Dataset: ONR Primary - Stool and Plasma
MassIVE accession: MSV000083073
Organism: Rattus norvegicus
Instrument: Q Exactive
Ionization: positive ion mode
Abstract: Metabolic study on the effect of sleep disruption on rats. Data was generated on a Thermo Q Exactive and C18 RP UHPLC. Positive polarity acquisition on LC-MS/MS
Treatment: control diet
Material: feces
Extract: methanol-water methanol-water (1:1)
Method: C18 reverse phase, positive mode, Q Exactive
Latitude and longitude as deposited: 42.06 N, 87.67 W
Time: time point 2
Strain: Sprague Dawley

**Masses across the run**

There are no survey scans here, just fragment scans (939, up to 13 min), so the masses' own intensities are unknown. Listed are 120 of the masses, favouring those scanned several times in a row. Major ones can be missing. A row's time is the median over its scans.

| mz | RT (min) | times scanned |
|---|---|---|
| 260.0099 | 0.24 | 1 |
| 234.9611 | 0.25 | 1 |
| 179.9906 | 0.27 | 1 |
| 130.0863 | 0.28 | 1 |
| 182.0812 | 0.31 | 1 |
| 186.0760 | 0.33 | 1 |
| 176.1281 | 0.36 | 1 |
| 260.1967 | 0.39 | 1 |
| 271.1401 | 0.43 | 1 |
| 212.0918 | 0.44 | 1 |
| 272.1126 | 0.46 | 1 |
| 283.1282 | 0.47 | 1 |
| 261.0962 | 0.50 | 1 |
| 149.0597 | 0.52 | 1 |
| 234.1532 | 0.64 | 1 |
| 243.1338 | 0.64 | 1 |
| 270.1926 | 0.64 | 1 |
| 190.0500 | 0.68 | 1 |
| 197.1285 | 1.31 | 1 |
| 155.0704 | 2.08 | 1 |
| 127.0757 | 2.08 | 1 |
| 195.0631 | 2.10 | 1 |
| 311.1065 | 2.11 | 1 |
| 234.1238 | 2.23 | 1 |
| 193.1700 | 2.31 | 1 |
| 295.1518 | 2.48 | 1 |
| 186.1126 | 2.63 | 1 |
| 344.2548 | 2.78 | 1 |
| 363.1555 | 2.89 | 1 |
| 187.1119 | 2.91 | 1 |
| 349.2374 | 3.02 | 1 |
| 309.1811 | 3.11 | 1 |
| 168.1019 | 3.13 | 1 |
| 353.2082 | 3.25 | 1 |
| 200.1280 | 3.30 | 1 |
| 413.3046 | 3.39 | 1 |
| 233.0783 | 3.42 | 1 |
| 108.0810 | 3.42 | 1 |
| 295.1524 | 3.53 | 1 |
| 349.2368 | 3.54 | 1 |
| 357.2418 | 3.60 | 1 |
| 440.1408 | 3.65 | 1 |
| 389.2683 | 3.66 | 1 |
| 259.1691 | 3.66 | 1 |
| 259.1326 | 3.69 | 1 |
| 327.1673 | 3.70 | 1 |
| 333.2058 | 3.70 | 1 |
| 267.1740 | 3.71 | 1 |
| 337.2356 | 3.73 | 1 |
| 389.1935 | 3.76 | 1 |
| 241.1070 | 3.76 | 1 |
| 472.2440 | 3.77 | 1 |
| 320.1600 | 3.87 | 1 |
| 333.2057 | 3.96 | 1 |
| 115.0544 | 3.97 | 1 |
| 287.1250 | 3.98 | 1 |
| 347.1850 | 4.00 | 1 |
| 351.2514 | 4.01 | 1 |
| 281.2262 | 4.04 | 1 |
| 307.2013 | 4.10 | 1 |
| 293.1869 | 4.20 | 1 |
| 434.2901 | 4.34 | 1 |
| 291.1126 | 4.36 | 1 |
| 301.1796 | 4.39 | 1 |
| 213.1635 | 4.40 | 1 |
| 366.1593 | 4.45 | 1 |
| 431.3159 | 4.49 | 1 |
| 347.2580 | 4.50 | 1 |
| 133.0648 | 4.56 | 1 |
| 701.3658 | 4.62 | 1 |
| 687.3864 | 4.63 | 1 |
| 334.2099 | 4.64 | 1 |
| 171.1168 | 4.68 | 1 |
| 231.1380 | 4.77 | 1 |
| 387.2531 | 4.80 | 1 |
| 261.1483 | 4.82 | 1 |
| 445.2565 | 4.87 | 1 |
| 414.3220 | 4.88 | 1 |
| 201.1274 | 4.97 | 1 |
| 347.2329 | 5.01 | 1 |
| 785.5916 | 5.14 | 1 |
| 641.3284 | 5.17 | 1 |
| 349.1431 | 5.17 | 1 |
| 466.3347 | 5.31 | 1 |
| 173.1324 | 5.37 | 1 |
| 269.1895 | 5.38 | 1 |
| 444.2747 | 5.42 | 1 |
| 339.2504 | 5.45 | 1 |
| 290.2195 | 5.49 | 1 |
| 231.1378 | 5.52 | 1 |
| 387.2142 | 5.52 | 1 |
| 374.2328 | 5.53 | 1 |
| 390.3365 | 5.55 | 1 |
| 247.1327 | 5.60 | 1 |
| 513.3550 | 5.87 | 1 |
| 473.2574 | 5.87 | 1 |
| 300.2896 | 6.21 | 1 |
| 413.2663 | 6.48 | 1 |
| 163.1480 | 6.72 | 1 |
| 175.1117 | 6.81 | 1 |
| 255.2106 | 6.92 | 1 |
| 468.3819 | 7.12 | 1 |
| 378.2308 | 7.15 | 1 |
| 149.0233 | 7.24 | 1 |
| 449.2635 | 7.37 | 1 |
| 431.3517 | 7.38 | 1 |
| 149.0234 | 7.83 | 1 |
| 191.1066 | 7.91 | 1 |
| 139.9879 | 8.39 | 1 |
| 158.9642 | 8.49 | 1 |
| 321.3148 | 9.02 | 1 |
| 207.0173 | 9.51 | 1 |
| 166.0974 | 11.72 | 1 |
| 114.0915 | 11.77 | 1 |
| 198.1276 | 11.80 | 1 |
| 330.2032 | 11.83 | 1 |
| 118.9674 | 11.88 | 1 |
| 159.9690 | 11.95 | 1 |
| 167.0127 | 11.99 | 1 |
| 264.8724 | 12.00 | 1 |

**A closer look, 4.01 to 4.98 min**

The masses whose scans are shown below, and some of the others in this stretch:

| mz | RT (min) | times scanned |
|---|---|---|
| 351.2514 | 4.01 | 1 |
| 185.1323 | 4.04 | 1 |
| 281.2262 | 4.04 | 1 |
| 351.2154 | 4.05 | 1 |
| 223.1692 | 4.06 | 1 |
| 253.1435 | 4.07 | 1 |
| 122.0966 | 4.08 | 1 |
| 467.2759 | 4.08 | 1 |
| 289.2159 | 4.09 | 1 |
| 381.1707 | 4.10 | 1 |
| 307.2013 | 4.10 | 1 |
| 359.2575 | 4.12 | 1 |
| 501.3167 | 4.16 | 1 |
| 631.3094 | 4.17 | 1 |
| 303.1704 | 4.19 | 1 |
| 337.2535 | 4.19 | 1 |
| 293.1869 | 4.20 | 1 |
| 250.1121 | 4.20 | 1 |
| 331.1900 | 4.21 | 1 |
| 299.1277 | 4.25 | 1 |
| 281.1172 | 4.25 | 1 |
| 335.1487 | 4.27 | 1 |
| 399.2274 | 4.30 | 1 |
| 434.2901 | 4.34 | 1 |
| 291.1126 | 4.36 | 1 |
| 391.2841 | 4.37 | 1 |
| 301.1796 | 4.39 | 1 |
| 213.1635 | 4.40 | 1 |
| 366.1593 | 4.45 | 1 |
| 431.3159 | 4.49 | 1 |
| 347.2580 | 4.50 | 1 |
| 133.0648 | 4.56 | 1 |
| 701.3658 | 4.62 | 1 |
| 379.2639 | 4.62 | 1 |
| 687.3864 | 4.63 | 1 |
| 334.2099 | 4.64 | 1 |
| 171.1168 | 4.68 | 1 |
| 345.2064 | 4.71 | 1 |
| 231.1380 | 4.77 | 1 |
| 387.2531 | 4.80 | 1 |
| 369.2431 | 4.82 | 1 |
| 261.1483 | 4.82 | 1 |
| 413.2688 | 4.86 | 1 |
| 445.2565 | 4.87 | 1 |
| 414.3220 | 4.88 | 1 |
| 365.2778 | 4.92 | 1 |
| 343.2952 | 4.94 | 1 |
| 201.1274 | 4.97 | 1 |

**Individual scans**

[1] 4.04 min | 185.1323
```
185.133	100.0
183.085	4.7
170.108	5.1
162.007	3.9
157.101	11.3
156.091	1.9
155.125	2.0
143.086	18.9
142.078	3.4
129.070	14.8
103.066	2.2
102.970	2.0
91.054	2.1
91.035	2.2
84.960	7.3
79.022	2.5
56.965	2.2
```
Composition C14H17+; not identified further. A better scan would help confirm this.
Annotated peaks:
m/z 91.054 C7H7+
m/z 129.070 C10H9+
m/z 142.078 C11H10+•
m/z 143.086 C11H11+
m/z 157.101 C12H13+
m/z 185.133 C14H17+ precursor

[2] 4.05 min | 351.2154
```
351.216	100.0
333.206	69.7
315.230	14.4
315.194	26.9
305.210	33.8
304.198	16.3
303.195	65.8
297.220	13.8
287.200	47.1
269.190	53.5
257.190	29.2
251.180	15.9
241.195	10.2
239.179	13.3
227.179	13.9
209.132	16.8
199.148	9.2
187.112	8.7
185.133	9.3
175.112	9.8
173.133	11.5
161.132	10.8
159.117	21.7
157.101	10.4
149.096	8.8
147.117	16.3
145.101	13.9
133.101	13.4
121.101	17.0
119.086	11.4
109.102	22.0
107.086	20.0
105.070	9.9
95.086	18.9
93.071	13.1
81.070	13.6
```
Likely formula C20H30O5 ([M+H]+, ion C20H31O5+). Likely class: Prenol lipids.
Annotated peaks:
m/z 81.070 C6H9+
m/z 93.071 C7H9+
m/z 95.086 C7H11+
m/z 105.070 C8H9+
m/z 107.086 C8H11+
m/z 109.102 C8H13+
m/z 119.086 C9H11+
m/z 121.101 C9H13+
m/z 133.101 C10H13+
m/z 145.101 C11H13+
m/z 147.117 C11H15+
m/z 149.096 C10H13O+
m/z 157.101 C12H13+
m/z 159.117 C12H15+
m/z 161.132 C12H17+
m/z 173.133 C13H17+
m/z 175.112 C12H15O+
m/z 185.133 C14H17+
m/z 187.112 C13H15O+
m/z 199.148 C15H19+
m/z 239.179 C18H23+
m/z 241.195 C18H25+
m/z 251.180 C19H23+
m/z 257.190 C18H25O+
m/z 269.190 C19H25O+
m/z 287.200 C19H27O2+
m/z 303.195 C19H27O3+
m/z 333.206 C20H29O4+
m/z 351.216 C20H31O5+ precursor
Possible structures for C20H30O5 [M+H]+ (probability):
CC1C2=CC(=O)OC2(O)CC2C1C(O)CC1C(C)(CO)CCCC21C: 0.07
CC1(O)CC23CC(=O)C4C(CO)(C(=O)O)CCCC4(C)C2CCC1C3: 0.03
something else: 0.90

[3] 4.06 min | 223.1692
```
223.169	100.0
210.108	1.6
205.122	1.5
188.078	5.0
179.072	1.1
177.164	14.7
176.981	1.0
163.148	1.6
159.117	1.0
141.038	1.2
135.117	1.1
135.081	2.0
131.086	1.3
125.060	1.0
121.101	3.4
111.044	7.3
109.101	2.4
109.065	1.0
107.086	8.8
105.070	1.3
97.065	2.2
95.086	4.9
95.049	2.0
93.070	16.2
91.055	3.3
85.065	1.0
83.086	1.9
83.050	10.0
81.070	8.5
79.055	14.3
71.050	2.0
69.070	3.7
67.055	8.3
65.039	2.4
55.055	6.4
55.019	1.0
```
Likely formula C14H22O2 ([M+H]+, ion C14H23O2+).
Annotated peaks:
m/z 55.019 C3H3O+
m/z 55.055 C4H7+
m/z 65.039 C5H5+
m/z 67.055 C5H7+
m/z 69.070 C5H9+
m/z 71.050 C4H7O+
m/z 79.055 C6H7+
m/z 81.070 C6H9+
m/z 83.050 C5H7O+
m/z 83.086 C6H11+
m/z 85.065 C5H9O+
m/z 91.055 C7H7+
m/z 93.070 C7H9+
m/z 95.049 C6H7O+
m/z 95.086 C7H11+
m/z 97.065 C6H9O+
m/z 105.070 C8H9+
m/z 107.086 C8H11+
m/z 109.065 C7H9O+
m/z 109.101 C8H13+
m/z 111.044 C6H7O2+
m/z 121.101 C9H13+
m/z 125.060 C7H9O2+
m/z 135.081 C9H11O+
m/z 135.117 C10H15+
m/z 159.117 C12H15+
m/z 163.148 C12H19+
m/z 177.164 C13H21+
m/z 223.169 C14H23O2+ precursor

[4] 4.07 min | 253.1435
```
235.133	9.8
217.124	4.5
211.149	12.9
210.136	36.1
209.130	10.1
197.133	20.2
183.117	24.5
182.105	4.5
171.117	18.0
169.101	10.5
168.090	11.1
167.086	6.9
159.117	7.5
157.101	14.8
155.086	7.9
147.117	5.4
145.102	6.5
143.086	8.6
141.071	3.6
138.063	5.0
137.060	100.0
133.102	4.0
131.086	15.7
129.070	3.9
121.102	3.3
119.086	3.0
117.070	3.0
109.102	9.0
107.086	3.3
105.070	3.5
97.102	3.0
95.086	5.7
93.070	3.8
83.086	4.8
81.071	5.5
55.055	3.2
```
Likely formula C14H20O4 ([M+H]+, ion C14H21O4+).
Annotated peaks:
m/z 81.071 C6H9+
m/z 83.086 C6H11+
m/z 95.086 C7H11+
m/z 109.102 C8H13+
m/z 131.086 C10H11+
m/z 133.102 C10H13+
m/z 137.060 C8H9O2+
m/z 143.086 C11H11+
m/z 145.102 C11H13+
m/z 147.117 C11H15+
m/z 155.086 C12H11+
m/z 157.101 C12H13+
m/z 159.117 C12H15+
m/z 167.086 C13H11+
m/z 169.101 C13H13+
m/z 171.117 C13H15+
m/z 235.133 C14H19O3+
Possible structures for C14H20O4 [M+H]+ (probability):
7-(3-hydroxy-5-methoxyphenyl)heptanoic acid, COc1cc(O)cc(CCCCCCC(=O)O)c1: 0.07
COc1cc(CCCCCCC(=O)O)ccc1O (in silico): 0.06
something else: 0.87

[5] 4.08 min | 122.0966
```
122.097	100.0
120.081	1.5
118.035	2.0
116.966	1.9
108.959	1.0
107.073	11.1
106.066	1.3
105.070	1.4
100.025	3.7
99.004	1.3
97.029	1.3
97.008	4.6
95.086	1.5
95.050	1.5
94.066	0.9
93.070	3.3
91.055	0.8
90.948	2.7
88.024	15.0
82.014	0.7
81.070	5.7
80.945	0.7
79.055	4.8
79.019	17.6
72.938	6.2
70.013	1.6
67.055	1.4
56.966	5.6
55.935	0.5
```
Composition C8H12N+; not identified further.

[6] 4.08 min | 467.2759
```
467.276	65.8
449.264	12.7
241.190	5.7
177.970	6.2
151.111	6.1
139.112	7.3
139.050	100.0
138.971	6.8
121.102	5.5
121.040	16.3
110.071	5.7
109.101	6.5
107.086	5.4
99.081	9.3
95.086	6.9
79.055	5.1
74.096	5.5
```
Tentative composition C24H39N2O7+. A better scan would help confirm this.
Annotated peaks:
m/z 74.096 C4H12N+
m/z 79.055 C6H7+
m/z 95.086 C7H11+
m/z 99.081 C6H11O+
m/z 107.086 C8H11+
m/z 109.101 C8H13+
m/z 121.040 C6H5N2O+
m/z 121.102 C9H13+
m/z 139.050 C6H7N2O2+
m/z 139.112 C9H15O+
m/z 151.111 C10H15O+
m/z 449.264 C24H37N2O6+
m/z 467.276 C24H39N2O7+ precursor

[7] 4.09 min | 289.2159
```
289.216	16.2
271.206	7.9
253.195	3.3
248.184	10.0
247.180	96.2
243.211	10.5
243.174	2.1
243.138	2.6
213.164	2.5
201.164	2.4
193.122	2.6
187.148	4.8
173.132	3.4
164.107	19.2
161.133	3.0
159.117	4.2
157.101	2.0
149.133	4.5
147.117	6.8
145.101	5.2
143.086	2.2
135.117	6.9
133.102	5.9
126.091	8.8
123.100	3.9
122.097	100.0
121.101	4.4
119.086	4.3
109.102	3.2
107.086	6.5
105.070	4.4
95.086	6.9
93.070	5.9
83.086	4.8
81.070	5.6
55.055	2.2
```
Composition C19H29O2+; not identified further. A better scan would help confirm this. Much of the strong signal is not assigned to this ion.

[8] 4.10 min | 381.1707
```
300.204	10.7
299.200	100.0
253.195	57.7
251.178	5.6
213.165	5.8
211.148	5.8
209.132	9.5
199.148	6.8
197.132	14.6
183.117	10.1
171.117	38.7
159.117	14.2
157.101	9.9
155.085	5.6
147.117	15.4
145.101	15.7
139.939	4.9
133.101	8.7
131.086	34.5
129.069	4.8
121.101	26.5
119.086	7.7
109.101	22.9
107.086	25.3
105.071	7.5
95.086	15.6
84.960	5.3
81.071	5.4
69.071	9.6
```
By mass alone: 171.117 C13H15+, 159.117 C12H15+, 157.101 C12H13+, 147.117 C11H15+, 145.101 C11H13+, 133.101 C10H13+, 131.086 C10H11+, 121.101 C9H13+, 119.086 C9H11+, 109.101 C8H13+, 107.086 C8H11+, 95.086 C7H11+.

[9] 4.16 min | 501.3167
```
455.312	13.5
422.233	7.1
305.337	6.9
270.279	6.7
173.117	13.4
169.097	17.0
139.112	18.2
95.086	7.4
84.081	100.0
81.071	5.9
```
C25H45N2O8+ fits the precursor's mass; [M+H]+ of C25H44N2O8. Structure not assigned.
Annotated peaks:
m/z 81.071 C6H9+
m/z 84.081 C5H10N+
m/z 95.086 C7H11+
m/z 139.112 C9H15O+
m/z 169.097 C8H13N2O2+
m/z 173.117 C9H17O3+
m/z 270.279 C17H36NO+
m/z 455.312 C24H43N2O6+

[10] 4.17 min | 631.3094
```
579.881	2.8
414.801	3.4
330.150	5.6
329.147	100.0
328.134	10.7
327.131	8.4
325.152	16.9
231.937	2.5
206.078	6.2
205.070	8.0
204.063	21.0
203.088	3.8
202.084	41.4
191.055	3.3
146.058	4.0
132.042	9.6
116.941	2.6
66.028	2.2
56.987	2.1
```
Tentative composition C33H44N4NaO7+.
Annotated peaks:
m/z 132.042 C6H7NNaO+
m/z 202.084 C10H13NNaO2+
m/z 204.063 C9H11NNaO3+
m/z 206.078 C9H13NNaO3+
m/z 325.152 C14H21N4O5+
m/z 327.131 C13H19N4O6+
m/z 328.134 C22H18NO2+
Possible structures for C33H44N4O7 [M+Na]+ (probability):
CCC1=C(C)C(Cc2[nH]c(Cc3[nH]c(CC4NC(=O)C(C)=C4CCO)c(C)c3CCC(=O)O)c(CCC(=O)O)c2C)NC1=O: 0.25
something else: 0.75

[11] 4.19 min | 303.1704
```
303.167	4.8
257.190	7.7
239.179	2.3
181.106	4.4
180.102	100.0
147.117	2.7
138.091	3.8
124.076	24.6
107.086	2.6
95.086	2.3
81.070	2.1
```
Tentative composition C17H23N2O3+.
Annotated peaks:
m/z 124.076 C7H10NO+
m/z 180.102 C10H14NO2+

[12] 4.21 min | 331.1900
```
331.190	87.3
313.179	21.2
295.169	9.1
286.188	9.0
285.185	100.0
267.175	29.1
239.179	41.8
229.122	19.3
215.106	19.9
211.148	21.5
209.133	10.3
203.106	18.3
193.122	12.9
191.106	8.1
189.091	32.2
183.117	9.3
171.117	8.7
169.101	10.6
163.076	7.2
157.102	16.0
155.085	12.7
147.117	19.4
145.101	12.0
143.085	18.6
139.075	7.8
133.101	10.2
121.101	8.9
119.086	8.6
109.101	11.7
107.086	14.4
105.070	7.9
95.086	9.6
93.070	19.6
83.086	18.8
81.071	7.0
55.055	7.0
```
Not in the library, but it fragments like Gibberellin A12 (C=C1CC23CC1CCC2C1(C)CCCC(C)(C(=O)O)C1C3C(=O)O) offset by -2.0157 = -H2. So [M+H]+ of C20H26O4. The link is tentative.
Annotated peaks:
m/z 81.071 C6H9+
m/z 93.070 C7H9+
m/z 95.086 C7H11+
m/z 105.070 C8H9+
m/z 107.086 C8H11+
m/z 109.101 C8H13+
m/z 119.086 C9H11+
m/z 121.101 C9H13+
m/z 133.101 C10H13+
m/z 143.085 C11H11+
m/z 145.101 C11H13+
m/z 147.117 C11H15+
m/z 155.085 C12H11+
m/z 157.102 C12H13+
m/z 169.101 C13H13+
m/z 171.117 C13H15+
m/z 183.117 C14H15+
m/z 189.091 C12H13O2+
m/z 191.106 C12H15O2+
m/z 193.122 C12H17O2+
m/z 211.148 C16H19+
m/z 215.106 C14H15O2+
m/z 229.122 C15H17O2+
m/z 239.179 C18H23+
m/z 267.175 C19H23O+
m/z 285.185 C19H25O2+
m/z 331.190 C20H27O4+ precursor

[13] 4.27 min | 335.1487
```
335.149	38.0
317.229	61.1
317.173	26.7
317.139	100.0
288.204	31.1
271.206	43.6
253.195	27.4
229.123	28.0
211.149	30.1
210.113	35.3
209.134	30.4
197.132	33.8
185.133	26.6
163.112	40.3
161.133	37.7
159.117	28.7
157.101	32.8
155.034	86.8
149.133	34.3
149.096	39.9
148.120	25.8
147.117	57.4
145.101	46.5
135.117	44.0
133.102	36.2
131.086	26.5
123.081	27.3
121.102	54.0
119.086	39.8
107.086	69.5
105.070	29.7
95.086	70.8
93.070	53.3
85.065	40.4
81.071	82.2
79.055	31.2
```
Composition C18H23O6+; not identified further.
Annotated peaks:
m/z 79.055 C6H7+
m/z 81.071 C6H9+
m/z 85.065 C5H9O+
m/z 93.070 C7H9+
m/z 95.086 C7H11+
m/z 105.070 C8H9+
m/z 107.086 C8H11+
m/z 119.086 C9H11+
m/z 121.102 C9H13+
m/z 123.081 C8H11O+
m/z 131.086 C10H11+
m/z 133.102 C10H13+
m/z 135.117 C10H15+
m/z 145.101 C11H13+
m/z 147.117 C11H15+
m/z 149.096 C10H13O+
m/z 149.133 C11H17+
m/z 155.034 C7H7O4+
m/z 157.101 C12H13+
m/z 159.117 C12H15+
m/z 161.133 C12H17+
m/z 163.112 C11H15O+
m/z 185.133 C14H17+
m/z 197.132 C15H17+
m/z 209.134 C16H17+
m/z 211.149 C16H19+
m/z 229.123 C15H17O2+
m/z 317.139 C18H21O5+
m/z 335.149 C18H23O6+ precursor

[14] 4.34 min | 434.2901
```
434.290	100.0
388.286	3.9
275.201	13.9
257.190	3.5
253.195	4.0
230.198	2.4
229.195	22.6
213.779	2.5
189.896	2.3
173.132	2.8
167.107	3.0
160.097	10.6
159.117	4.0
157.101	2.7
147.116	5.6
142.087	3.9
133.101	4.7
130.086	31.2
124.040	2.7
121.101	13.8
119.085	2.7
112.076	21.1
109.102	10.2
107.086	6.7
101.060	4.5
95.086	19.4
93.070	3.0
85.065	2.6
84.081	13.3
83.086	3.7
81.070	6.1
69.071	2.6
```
Composition C25H40NO5+; not identified further.
Annotated peaks:
m/z 69.071 C5H9+
m/z 81.070 C6H9+
m/z 83.086 C6H11+
m/z 84.081 C5H10N+
m/z 85.065 C5H9O+
m/z 93.070 C7H9+
m/z 95.086 C7H11+
m/z 101.060 C5H9O2+
m/z 107.086 C8H11+
m/z 109.102 C8H13+
m/z 112.076 C6H10NO+
m/z 119.085 C9H11+
m/z 121.101 C9H13+
m/z 124.040 C6H6NO2+
m/z 130.086 C6H12NO2+
m/z 133.101 C10H13+
m/z 142.087 C7H12NO2+
m/z 147.116 C11H15+
m/z 157.101 C12H13+
m/z 159.117 C12H15+
m/z 160.097 C7H14NO3+
m/z 167.107 C10H15O2+
m/z 173.132 C13H17+
m/z 229.195 C17H25+
m/z 253.195 C19H25+
m/z 257.190 C18H25O+
m/z 275.201 C18H27O2+
m/z 388.286 C24H38NO3+
m/z 434.290 C25H40NO5+ precursor

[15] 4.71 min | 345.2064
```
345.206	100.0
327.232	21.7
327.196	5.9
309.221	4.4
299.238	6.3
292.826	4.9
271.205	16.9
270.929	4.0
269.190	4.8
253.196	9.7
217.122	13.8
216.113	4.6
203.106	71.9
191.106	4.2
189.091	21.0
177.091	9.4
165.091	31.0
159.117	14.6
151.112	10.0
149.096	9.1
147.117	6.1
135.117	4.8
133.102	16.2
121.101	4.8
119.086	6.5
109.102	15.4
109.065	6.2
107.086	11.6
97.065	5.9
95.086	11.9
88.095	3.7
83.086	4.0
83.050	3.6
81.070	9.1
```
Likely formula C21H28O4 ([M+H]+, ion C21H29O4+).
Annotated peaks:
m/z 81.070 C6H9+
m/z 83.050 C5H7O+
m/z 83.086 C6H11+
m/z 95.086 C7H11+
m/z 97.065 C6H9O+
m/z 107.086 C8H11+
m/z 109.065 C7H9O+
m/z 109.102 C8H13+
m/z 119.086 C9H11+
m/z 121.101 C9H13+
m/z 133.102 C10H13+
m/z 135.117 C10H15+
m/z 147.117 C11H15+
m/z 149.096 C10H13O+
m/z 151.112 C10H15O+
m/z 159.117 C12H15+
m/z 165.091 C10H13O2+
m/z 177.091 C11H13O2+
m/z 189.091 C12H13O2+
m/z 191.106 C12H15O2+
m/z 203.106 C13H15O2+
m/z 217.122 C14H17O2+
m/z 253.196 C19H25+
m/z 269.190 C19H25O+
m/z 327.196 C21H27O3+
m/z 345.206 C21H29O4+ precursor
Possible structures for C21H28O4 [M+H]+ (probability):
CC(=CCCC1(C)C=Cc2c(C)c(O)c(C)c(C)c2O1)CCC(=O)O (in silico): 0.15
something else: 0.85

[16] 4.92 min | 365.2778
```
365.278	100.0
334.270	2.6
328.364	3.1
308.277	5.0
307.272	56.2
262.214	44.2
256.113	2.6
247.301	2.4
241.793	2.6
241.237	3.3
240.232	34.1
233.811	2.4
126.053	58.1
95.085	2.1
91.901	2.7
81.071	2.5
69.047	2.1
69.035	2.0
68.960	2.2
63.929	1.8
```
[M+Na]+ of C19H38N2O3: Lauramidopropyl betaine, CCCCCCCCCCCC(=O)NCCC[N+](C)(C)CC(=O)[O-], or an isomer much like it. Likely class: Carboxylic acids and derivatives.
Annotated peaks:
m/z 81.071 C6H9+
m/z 126.053 C4H9NNaO2+
m/z 240.232 C15H30NO+
m/z 262.214 C15H29NNaO+
m/z 307.272 C17H36N2NaO+
m/z 365.278 C19H38N2NaO3+ precursor

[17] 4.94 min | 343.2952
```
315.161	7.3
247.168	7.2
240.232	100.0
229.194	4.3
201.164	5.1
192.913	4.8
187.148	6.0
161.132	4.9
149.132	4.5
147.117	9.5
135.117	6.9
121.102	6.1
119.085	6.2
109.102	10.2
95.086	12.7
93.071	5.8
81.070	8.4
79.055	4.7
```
Elutes with scan 16, and together they fit one molecule, C19H38N2O3, as [M+Na]+ there and [M+H]+ here. The ion is then C19H39N2O3+.
Annotated peaks:
m/z 79.055 C6H7+
m/z 81.070 C6H9+
m/z 93.071 C7H9+
m/z 95.086 C7H11+
m/z 109.102 C8H13+
m/z 119.085 C9H11+
m/z 121.102 C9H13+
m/z 135.117 C10H15+
m/z 147.117 C11H15+
m/z 149.132 C11H17+
m/z 161.132 C12H17+
m/z 187.148 C14H19+
m/z 240.232 C15H30NO+

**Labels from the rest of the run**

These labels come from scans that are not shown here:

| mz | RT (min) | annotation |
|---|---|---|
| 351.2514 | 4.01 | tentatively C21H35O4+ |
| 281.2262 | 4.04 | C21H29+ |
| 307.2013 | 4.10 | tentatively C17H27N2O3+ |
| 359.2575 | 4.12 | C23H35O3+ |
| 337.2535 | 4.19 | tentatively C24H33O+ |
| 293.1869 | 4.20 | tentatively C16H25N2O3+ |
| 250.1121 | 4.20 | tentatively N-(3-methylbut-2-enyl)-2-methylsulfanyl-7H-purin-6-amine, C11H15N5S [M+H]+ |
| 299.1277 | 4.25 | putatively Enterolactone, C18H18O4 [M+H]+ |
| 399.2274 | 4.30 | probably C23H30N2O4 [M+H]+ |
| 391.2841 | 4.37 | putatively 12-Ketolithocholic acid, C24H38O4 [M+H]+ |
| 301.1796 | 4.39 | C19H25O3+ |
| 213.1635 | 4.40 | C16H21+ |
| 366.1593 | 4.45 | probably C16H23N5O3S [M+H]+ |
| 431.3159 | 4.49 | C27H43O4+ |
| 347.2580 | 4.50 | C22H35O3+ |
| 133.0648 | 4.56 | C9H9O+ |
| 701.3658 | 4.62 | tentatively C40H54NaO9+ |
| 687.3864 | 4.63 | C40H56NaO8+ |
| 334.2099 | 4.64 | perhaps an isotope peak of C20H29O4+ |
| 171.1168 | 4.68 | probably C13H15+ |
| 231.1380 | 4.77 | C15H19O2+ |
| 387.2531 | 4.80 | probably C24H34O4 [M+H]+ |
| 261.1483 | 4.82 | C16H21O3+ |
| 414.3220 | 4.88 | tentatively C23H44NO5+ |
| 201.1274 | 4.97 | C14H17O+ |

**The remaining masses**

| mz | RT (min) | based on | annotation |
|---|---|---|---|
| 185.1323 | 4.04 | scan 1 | probably C14H17+ |
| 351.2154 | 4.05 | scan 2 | probably C20H30O5 [M+H]+ |
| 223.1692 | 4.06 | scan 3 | probably C14H22O2 [M+H]+ |
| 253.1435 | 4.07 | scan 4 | probably C14H20O4 [M+H]+ |
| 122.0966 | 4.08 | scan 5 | probably C8H12N+ |
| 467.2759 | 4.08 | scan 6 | tentatively C24H39N2O7+ |
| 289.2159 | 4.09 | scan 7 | probably C19H29O2+ (the spectrum may be mixed) |
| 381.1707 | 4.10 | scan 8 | unknown |
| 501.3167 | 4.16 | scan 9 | probably C25H44N2O8 [M+H]+ |
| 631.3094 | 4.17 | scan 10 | tentatively C33H44N4NaO7+ |
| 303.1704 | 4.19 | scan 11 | tentatively C17H23N2O3+ |
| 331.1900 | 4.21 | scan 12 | probably C20H26O4 [M+H]+ |
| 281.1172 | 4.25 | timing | probably [M+H-H2O]+ of the molecule that gives 299.1277 (putatively Enterolactone) |
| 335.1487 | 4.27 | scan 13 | C18H23O6+ |
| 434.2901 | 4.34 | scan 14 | C25H40NO5+ |
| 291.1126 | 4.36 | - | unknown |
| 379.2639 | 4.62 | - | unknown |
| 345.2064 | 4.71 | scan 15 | probably C21H28O4 [M+H]+ |
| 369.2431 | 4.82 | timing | probably [M+H-H2O]+ of the molecule that gives 387.2531 (C24H34O4) |
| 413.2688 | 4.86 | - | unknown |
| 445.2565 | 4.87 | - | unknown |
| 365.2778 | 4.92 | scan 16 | Lauramidopropyl betaine or an isomer, C19H38N2O3 [M+Na]+, usually a lab contaminant |
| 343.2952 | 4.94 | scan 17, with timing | probably [M+H]+ of the molecule that gives 365.2778 (Lauramidopropyl betaine or an isomer), usually a lab contaminant |

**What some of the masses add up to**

- At 4.25 min, 2 masses probably come from one molecule, putatively Enterolactone (C18H18O4): 299.1277 [M+H]+ and 281.1172 [M+H-H2O]+.
- At 4.80 min, 2 masses probably come from one molecule, C24H34O4: 387.2531 [M+H]+ and 369.2431 [M+H-H2O]+.
- At 4.92 min, 2 masses probably come from one molecule, Lauramidopropyl betaine or an isomer (C19H38N2O3), usually a lab contaminant: 365.2778 [M+Na]+ and 343.2952 [M+H]+.